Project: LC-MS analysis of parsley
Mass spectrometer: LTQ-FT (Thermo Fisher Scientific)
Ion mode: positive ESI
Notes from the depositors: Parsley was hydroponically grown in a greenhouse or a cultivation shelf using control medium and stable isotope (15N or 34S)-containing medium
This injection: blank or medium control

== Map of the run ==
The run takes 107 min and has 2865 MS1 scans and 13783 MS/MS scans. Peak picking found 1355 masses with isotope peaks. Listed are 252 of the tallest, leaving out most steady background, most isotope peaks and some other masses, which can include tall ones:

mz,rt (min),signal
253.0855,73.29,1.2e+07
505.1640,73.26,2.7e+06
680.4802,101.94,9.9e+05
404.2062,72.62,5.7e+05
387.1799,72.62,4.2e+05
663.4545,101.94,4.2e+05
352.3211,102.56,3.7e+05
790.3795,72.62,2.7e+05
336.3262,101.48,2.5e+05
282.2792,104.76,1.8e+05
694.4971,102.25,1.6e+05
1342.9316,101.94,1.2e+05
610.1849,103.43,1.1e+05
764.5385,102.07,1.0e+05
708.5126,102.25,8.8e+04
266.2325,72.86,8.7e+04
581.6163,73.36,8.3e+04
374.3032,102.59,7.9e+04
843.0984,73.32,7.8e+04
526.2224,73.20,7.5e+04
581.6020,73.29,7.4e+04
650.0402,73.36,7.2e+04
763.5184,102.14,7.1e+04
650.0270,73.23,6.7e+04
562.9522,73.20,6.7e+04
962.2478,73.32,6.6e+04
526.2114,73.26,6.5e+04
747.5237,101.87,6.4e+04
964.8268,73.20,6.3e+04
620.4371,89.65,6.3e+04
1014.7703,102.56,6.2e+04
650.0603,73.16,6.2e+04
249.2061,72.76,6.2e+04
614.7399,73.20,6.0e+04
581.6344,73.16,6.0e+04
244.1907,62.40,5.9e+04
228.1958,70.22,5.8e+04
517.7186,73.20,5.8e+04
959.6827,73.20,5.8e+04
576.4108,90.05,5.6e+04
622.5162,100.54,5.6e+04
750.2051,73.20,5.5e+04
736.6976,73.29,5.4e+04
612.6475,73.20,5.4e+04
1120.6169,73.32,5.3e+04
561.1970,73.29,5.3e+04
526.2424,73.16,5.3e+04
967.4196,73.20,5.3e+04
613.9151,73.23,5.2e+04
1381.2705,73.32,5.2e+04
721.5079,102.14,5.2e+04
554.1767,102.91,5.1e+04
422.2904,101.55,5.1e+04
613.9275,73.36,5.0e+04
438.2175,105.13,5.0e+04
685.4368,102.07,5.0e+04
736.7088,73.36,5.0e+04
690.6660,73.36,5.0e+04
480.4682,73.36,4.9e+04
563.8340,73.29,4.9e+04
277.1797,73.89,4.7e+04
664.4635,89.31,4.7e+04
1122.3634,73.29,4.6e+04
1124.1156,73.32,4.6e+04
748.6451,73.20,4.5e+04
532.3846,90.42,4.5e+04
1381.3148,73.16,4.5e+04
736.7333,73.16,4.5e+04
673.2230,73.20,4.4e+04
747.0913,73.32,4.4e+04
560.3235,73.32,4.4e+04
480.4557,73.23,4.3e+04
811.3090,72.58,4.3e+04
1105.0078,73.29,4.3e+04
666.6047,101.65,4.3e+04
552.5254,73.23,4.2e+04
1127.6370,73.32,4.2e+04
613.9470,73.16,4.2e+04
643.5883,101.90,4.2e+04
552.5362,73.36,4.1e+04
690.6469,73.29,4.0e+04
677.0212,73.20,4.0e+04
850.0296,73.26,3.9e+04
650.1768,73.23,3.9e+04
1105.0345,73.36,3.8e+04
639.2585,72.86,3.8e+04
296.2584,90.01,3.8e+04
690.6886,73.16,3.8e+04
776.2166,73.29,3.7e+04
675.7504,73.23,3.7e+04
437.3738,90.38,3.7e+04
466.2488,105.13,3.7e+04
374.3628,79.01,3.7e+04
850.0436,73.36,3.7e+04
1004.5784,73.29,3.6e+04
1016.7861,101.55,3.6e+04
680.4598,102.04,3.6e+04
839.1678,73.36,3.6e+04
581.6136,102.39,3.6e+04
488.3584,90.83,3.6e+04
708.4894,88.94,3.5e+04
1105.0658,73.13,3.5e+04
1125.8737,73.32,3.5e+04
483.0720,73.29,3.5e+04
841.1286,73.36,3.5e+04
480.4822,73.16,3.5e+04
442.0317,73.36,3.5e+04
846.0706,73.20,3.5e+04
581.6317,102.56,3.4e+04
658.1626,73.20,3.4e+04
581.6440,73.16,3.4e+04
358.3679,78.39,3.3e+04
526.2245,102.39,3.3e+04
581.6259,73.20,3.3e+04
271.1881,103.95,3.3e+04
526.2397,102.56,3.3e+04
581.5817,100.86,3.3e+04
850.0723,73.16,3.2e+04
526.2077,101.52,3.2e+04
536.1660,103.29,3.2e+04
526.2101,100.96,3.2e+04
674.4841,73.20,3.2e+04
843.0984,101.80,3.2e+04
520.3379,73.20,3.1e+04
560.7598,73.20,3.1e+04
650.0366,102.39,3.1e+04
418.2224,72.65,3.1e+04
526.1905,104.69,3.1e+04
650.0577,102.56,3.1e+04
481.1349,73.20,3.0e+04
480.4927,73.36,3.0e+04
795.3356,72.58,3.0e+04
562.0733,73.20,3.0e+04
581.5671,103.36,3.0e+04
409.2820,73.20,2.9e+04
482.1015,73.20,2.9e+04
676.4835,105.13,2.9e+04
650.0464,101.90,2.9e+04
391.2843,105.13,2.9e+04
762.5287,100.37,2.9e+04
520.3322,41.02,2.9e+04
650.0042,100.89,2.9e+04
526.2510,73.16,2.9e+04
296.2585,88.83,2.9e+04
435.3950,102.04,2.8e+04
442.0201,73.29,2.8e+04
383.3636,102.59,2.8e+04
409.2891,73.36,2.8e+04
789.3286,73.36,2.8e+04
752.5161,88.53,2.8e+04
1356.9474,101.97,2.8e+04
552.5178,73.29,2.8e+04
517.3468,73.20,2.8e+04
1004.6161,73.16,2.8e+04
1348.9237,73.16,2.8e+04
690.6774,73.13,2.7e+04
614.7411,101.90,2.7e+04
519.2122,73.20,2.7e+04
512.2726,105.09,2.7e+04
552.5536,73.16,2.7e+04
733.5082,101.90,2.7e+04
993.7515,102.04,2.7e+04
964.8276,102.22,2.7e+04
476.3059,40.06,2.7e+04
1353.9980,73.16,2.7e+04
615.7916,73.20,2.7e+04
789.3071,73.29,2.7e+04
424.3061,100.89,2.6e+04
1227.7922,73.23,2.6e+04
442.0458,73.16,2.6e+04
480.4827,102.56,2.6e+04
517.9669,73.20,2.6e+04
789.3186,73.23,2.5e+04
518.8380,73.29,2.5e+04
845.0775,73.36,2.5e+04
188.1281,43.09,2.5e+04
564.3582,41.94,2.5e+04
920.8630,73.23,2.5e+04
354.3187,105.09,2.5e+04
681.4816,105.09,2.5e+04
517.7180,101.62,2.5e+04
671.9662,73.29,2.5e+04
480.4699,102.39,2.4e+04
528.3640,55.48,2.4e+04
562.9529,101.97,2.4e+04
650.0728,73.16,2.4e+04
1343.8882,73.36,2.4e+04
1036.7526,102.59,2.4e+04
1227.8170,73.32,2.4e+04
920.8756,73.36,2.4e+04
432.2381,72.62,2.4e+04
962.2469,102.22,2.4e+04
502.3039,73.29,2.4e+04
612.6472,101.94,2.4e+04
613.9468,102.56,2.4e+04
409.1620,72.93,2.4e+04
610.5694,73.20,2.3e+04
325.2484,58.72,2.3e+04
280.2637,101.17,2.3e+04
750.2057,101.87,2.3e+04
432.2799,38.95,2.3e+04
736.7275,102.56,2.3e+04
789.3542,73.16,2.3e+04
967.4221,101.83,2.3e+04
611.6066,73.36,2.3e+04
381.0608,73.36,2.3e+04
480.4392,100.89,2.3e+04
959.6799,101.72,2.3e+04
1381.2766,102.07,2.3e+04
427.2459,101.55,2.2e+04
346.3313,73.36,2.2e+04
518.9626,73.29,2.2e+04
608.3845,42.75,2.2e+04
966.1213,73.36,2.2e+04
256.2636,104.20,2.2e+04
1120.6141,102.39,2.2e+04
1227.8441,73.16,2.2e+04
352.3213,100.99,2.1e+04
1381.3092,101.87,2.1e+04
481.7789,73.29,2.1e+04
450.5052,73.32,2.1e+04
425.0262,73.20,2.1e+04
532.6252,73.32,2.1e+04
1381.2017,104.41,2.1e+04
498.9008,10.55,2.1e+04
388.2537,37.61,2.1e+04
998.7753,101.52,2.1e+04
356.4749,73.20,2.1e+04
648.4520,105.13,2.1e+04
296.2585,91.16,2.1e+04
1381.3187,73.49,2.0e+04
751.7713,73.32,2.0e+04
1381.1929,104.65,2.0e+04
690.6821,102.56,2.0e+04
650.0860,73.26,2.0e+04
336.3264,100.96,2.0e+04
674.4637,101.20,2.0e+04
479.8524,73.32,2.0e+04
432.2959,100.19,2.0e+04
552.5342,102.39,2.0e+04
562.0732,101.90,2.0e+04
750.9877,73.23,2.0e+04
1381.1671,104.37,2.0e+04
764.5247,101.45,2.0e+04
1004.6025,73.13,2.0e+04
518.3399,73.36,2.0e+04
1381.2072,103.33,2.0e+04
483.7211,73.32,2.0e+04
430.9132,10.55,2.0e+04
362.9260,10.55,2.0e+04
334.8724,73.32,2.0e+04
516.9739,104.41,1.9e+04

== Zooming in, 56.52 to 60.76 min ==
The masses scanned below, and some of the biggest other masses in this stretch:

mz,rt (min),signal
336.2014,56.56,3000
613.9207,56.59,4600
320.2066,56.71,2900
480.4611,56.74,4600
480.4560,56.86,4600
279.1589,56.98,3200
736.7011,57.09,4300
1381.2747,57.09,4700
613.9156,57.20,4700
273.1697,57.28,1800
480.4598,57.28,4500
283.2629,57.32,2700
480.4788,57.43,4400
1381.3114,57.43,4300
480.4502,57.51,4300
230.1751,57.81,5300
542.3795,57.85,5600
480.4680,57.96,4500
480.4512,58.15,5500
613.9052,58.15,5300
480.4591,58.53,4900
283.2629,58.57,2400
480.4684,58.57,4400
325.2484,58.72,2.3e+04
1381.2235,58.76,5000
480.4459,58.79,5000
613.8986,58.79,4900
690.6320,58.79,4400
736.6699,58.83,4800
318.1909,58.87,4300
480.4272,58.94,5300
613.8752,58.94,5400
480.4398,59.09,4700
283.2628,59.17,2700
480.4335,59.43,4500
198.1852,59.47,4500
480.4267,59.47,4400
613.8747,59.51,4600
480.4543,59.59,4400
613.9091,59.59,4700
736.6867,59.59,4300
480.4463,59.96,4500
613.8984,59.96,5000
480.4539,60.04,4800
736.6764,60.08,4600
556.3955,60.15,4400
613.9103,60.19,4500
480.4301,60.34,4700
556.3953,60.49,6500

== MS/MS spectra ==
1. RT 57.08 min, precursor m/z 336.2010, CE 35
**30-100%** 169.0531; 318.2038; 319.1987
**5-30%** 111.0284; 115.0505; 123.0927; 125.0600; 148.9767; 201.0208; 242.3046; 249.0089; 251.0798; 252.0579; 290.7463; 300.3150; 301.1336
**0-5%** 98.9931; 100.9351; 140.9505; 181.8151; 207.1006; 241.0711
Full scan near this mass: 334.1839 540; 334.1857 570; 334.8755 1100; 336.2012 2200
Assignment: Unassigned.

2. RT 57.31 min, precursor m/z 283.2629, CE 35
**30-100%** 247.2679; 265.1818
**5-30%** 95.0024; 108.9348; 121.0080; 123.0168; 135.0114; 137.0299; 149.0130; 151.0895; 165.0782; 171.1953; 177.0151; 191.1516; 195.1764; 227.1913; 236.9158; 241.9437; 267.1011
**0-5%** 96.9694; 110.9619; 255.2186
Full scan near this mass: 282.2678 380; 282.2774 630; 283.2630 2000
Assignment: Ion formula probably C18H35O2+. Much of the strong signal is not assigned to this ion.

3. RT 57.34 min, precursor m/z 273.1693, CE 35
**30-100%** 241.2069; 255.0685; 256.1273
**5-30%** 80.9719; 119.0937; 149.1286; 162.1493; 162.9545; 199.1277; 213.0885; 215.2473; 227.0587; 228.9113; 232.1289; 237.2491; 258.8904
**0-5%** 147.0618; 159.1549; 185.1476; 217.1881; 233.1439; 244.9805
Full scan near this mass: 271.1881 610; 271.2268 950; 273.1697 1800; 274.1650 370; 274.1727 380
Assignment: Unknown.

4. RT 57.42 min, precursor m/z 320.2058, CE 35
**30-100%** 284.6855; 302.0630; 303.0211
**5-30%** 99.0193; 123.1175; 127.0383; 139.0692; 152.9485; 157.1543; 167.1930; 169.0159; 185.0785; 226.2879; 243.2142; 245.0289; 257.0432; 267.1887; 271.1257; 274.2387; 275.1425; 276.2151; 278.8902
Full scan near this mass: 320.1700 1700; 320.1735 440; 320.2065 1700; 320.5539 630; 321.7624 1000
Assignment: Not annotated. The spectrum may be mixed.

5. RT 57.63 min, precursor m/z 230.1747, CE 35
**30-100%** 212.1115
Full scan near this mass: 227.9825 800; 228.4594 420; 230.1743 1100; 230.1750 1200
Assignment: Ion formula probably C12H24NO3+. Much of the strong signal is not assigned to this ion.

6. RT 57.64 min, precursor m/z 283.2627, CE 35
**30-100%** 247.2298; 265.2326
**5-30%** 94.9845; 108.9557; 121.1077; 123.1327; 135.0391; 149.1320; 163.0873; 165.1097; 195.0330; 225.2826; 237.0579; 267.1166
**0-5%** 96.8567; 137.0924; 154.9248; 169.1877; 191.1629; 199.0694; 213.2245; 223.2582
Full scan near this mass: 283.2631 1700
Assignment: Ion formula probably C18H35O2+. A better scan would help confirm this. Much of the strong signal is not assigned to this ion.

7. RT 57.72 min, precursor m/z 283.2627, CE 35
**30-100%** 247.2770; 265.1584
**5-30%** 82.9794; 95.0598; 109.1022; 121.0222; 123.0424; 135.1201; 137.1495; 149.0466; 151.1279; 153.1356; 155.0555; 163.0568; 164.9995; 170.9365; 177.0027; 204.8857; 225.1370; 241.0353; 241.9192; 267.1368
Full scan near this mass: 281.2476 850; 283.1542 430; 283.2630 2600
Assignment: Ion formula probably C18H35O2+. A better scan would help confirm this. Much of the strong signal is not assigned to this ion.

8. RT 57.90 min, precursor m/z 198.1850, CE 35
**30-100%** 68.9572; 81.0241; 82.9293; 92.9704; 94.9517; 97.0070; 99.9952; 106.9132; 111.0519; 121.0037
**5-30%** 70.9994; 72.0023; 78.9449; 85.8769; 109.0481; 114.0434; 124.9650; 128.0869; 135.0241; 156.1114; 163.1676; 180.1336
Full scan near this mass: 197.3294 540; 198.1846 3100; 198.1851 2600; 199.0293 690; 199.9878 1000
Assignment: Ion formula probably C12H24NO+. Much of the strong signal is not assigned to this ion.

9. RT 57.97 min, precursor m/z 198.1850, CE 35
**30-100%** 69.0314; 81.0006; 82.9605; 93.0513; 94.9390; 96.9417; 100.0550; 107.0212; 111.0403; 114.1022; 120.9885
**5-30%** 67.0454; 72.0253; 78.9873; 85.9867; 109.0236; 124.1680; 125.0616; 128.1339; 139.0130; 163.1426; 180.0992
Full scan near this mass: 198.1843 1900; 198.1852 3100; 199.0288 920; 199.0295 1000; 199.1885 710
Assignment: Ion formula probably C12H24NO+. Much of the strong signal is not assigned to this ion.

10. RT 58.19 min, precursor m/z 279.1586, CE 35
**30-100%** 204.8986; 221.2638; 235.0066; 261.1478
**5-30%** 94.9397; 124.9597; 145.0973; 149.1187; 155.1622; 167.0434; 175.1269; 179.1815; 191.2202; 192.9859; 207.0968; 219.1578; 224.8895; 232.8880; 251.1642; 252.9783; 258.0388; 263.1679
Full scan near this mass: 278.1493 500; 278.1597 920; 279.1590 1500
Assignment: Ion formula probably C16H23O4+. Much of the strong signal is not assigned to this ion.

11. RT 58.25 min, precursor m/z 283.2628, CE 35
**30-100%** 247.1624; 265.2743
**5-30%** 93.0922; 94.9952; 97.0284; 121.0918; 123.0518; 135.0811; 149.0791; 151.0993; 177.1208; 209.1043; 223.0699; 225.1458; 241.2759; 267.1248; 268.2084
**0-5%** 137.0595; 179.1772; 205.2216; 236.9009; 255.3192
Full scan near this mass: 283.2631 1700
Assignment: Ion formula probably C18H35O2+. Much of the strong signal is not assigned to this ion.

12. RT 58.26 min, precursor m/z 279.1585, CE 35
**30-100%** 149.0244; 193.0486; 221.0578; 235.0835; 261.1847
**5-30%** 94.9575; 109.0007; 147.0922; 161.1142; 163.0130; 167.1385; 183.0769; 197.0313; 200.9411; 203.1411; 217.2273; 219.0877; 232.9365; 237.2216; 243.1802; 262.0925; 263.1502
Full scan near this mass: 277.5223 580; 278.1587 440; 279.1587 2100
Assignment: Ion formula probably C16H23O4+. Much of the strong signal is not assigned to this ion.

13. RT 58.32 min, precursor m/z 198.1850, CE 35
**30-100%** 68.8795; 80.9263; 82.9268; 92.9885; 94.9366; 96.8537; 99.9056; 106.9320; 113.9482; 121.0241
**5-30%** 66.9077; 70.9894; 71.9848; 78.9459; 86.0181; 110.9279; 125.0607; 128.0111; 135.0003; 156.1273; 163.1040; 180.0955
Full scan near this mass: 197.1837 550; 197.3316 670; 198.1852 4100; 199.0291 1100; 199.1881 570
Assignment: Ion formula probably C12H24NO+. Much of the strong signal is not assigned to this ion.

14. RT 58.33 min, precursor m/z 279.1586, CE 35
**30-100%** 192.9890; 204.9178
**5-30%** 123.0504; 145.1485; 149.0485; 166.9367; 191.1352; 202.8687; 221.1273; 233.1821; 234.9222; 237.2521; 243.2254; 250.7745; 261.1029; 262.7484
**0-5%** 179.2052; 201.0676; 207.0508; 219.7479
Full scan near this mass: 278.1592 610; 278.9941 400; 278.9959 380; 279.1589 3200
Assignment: Ion formula probably C16H23O4+. A better scan would help confirm this. Much of the strong signal is not assigned to this ion.

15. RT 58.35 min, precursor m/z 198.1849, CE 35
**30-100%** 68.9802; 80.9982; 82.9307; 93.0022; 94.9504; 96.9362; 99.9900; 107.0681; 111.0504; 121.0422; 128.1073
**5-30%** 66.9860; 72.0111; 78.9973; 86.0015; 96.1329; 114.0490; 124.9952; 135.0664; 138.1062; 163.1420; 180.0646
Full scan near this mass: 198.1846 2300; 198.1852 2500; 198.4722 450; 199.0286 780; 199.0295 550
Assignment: Ion formula probably C12H24NO+. Much of the strong signal is not assigned to this ion. The spectrum may be mixed.

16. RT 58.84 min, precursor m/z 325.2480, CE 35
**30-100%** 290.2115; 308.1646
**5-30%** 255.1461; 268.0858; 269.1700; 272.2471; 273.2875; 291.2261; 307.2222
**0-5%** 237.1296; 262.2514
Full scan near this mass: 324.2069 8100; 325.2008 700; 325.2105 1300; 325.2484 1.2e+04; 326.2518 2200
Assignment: Ion formula probably C18H33N2O3+. Much of the strong signal is not assigned to this ion.

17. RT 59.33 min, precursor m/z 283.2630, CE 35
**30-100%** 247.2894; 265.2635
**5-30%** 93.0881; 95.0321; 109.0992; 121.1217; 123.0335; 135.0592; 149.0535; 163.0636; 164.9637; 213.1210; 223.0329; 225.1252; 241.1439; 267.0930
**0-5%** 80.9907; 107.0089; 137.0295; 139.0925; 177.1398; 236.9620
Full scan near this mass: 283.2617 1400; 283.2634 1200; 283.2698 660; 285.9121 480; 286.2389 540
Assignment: Ion formula probably C18H35O2+. This spectrum alone may not be enough to confirm it. Much of the strong signal is not assigned to this ion. The spectrum may be mixed.

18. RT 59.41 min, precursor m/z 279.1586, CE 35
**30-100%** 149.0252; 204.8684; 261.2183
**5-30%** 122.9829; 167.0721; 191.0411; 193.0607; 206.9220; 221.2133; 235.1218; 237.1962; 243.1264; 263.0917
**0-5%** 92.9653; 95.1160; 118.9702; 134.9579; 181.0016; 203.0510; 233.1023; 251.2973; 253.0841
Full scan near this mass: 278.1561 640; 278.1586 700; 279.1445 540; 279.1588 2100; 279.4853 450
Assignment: Ion formula probably C16H23O4+. This spectrum alone may not be enough to confirm it. Much of the strong signal is not assigned to this ion.

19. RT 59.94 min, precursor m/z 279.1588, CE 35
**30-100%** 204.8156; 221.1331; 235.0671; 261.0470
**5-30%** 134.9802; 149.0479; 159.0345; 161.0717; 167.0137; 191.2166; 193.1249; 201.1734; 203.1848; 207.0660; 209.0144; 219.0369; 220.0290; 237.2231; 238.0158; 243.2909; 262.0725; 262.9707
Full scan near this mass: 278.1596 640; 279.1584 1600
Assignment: Ion formula probably C16H23O4+. Much of the strong signal is not assigned to this ion.

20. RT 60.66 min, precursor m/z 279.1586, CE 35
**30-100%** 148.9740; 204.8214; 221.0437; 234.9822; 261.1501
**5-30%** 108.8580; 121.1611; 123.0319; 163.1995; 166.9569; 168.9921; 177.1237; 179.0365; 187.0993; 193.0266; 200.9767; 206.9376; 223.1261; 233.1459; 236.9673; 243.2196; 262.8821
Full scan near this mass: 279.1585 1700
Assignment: Ion formula probably C16H23O4+. Much of the strong signal is not assigned to this ion.

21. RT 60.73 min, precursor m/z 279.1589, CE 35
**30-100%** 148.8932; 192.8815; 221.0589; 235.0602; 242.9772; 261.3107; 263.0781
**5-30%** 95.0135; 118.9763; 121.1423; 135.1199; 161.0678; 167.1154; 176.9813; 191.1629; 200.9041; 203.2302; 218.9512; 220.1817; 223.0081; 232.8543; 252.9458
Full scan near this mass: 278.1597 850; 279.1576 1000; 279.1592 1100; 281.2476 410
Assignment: Ion formula probably C16H23O4+. Much of the strong signal is not assigned to this ion.

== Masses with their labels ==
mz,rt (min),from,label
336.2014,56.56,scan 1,unknown
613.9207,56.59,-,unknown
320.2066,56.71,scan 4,unknown
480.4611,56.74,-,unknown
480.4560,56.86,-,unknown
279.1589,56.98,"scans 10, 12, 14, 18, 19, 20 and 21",tentatively C16H23O4+ (the spectrum may be mixed)
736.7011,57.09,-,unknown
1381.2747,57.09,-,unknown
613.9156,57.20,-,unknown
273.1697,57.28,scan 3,unknown
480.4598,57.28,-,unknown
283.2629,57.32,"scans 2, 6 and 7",tentatively C18H35O2+ (the spectrum may be mixed)
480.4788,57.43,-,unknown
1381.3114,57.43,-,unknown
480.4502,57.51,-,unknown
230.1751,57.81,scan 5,tentatively C12H24NO3+ (the spectrum may be mixed)
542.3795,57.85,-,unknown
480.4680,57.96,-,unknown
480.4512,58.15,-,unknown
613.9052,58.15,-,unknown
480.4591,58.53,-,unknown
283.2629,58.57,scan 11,tentatively C18H35O2+ (the spectrum may be mixed)
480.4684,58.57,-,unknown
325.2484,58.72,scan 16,tentatively C18H33N2O3+ (the spectrum may be mixed)
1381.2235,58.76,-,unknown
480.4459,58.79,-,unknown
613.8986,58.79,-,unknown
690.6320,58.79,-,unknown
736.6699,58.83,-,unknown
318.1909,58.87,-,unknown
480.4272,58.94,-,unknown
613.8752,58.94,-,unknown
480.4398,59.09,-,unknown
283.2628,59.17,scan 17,tentatively C18H35O2+ (the spectrum may be mixed)
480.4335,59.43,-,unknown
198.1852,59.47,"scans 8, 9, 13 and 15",tentatively C12H24NO+ (the spectrum may be mixed)
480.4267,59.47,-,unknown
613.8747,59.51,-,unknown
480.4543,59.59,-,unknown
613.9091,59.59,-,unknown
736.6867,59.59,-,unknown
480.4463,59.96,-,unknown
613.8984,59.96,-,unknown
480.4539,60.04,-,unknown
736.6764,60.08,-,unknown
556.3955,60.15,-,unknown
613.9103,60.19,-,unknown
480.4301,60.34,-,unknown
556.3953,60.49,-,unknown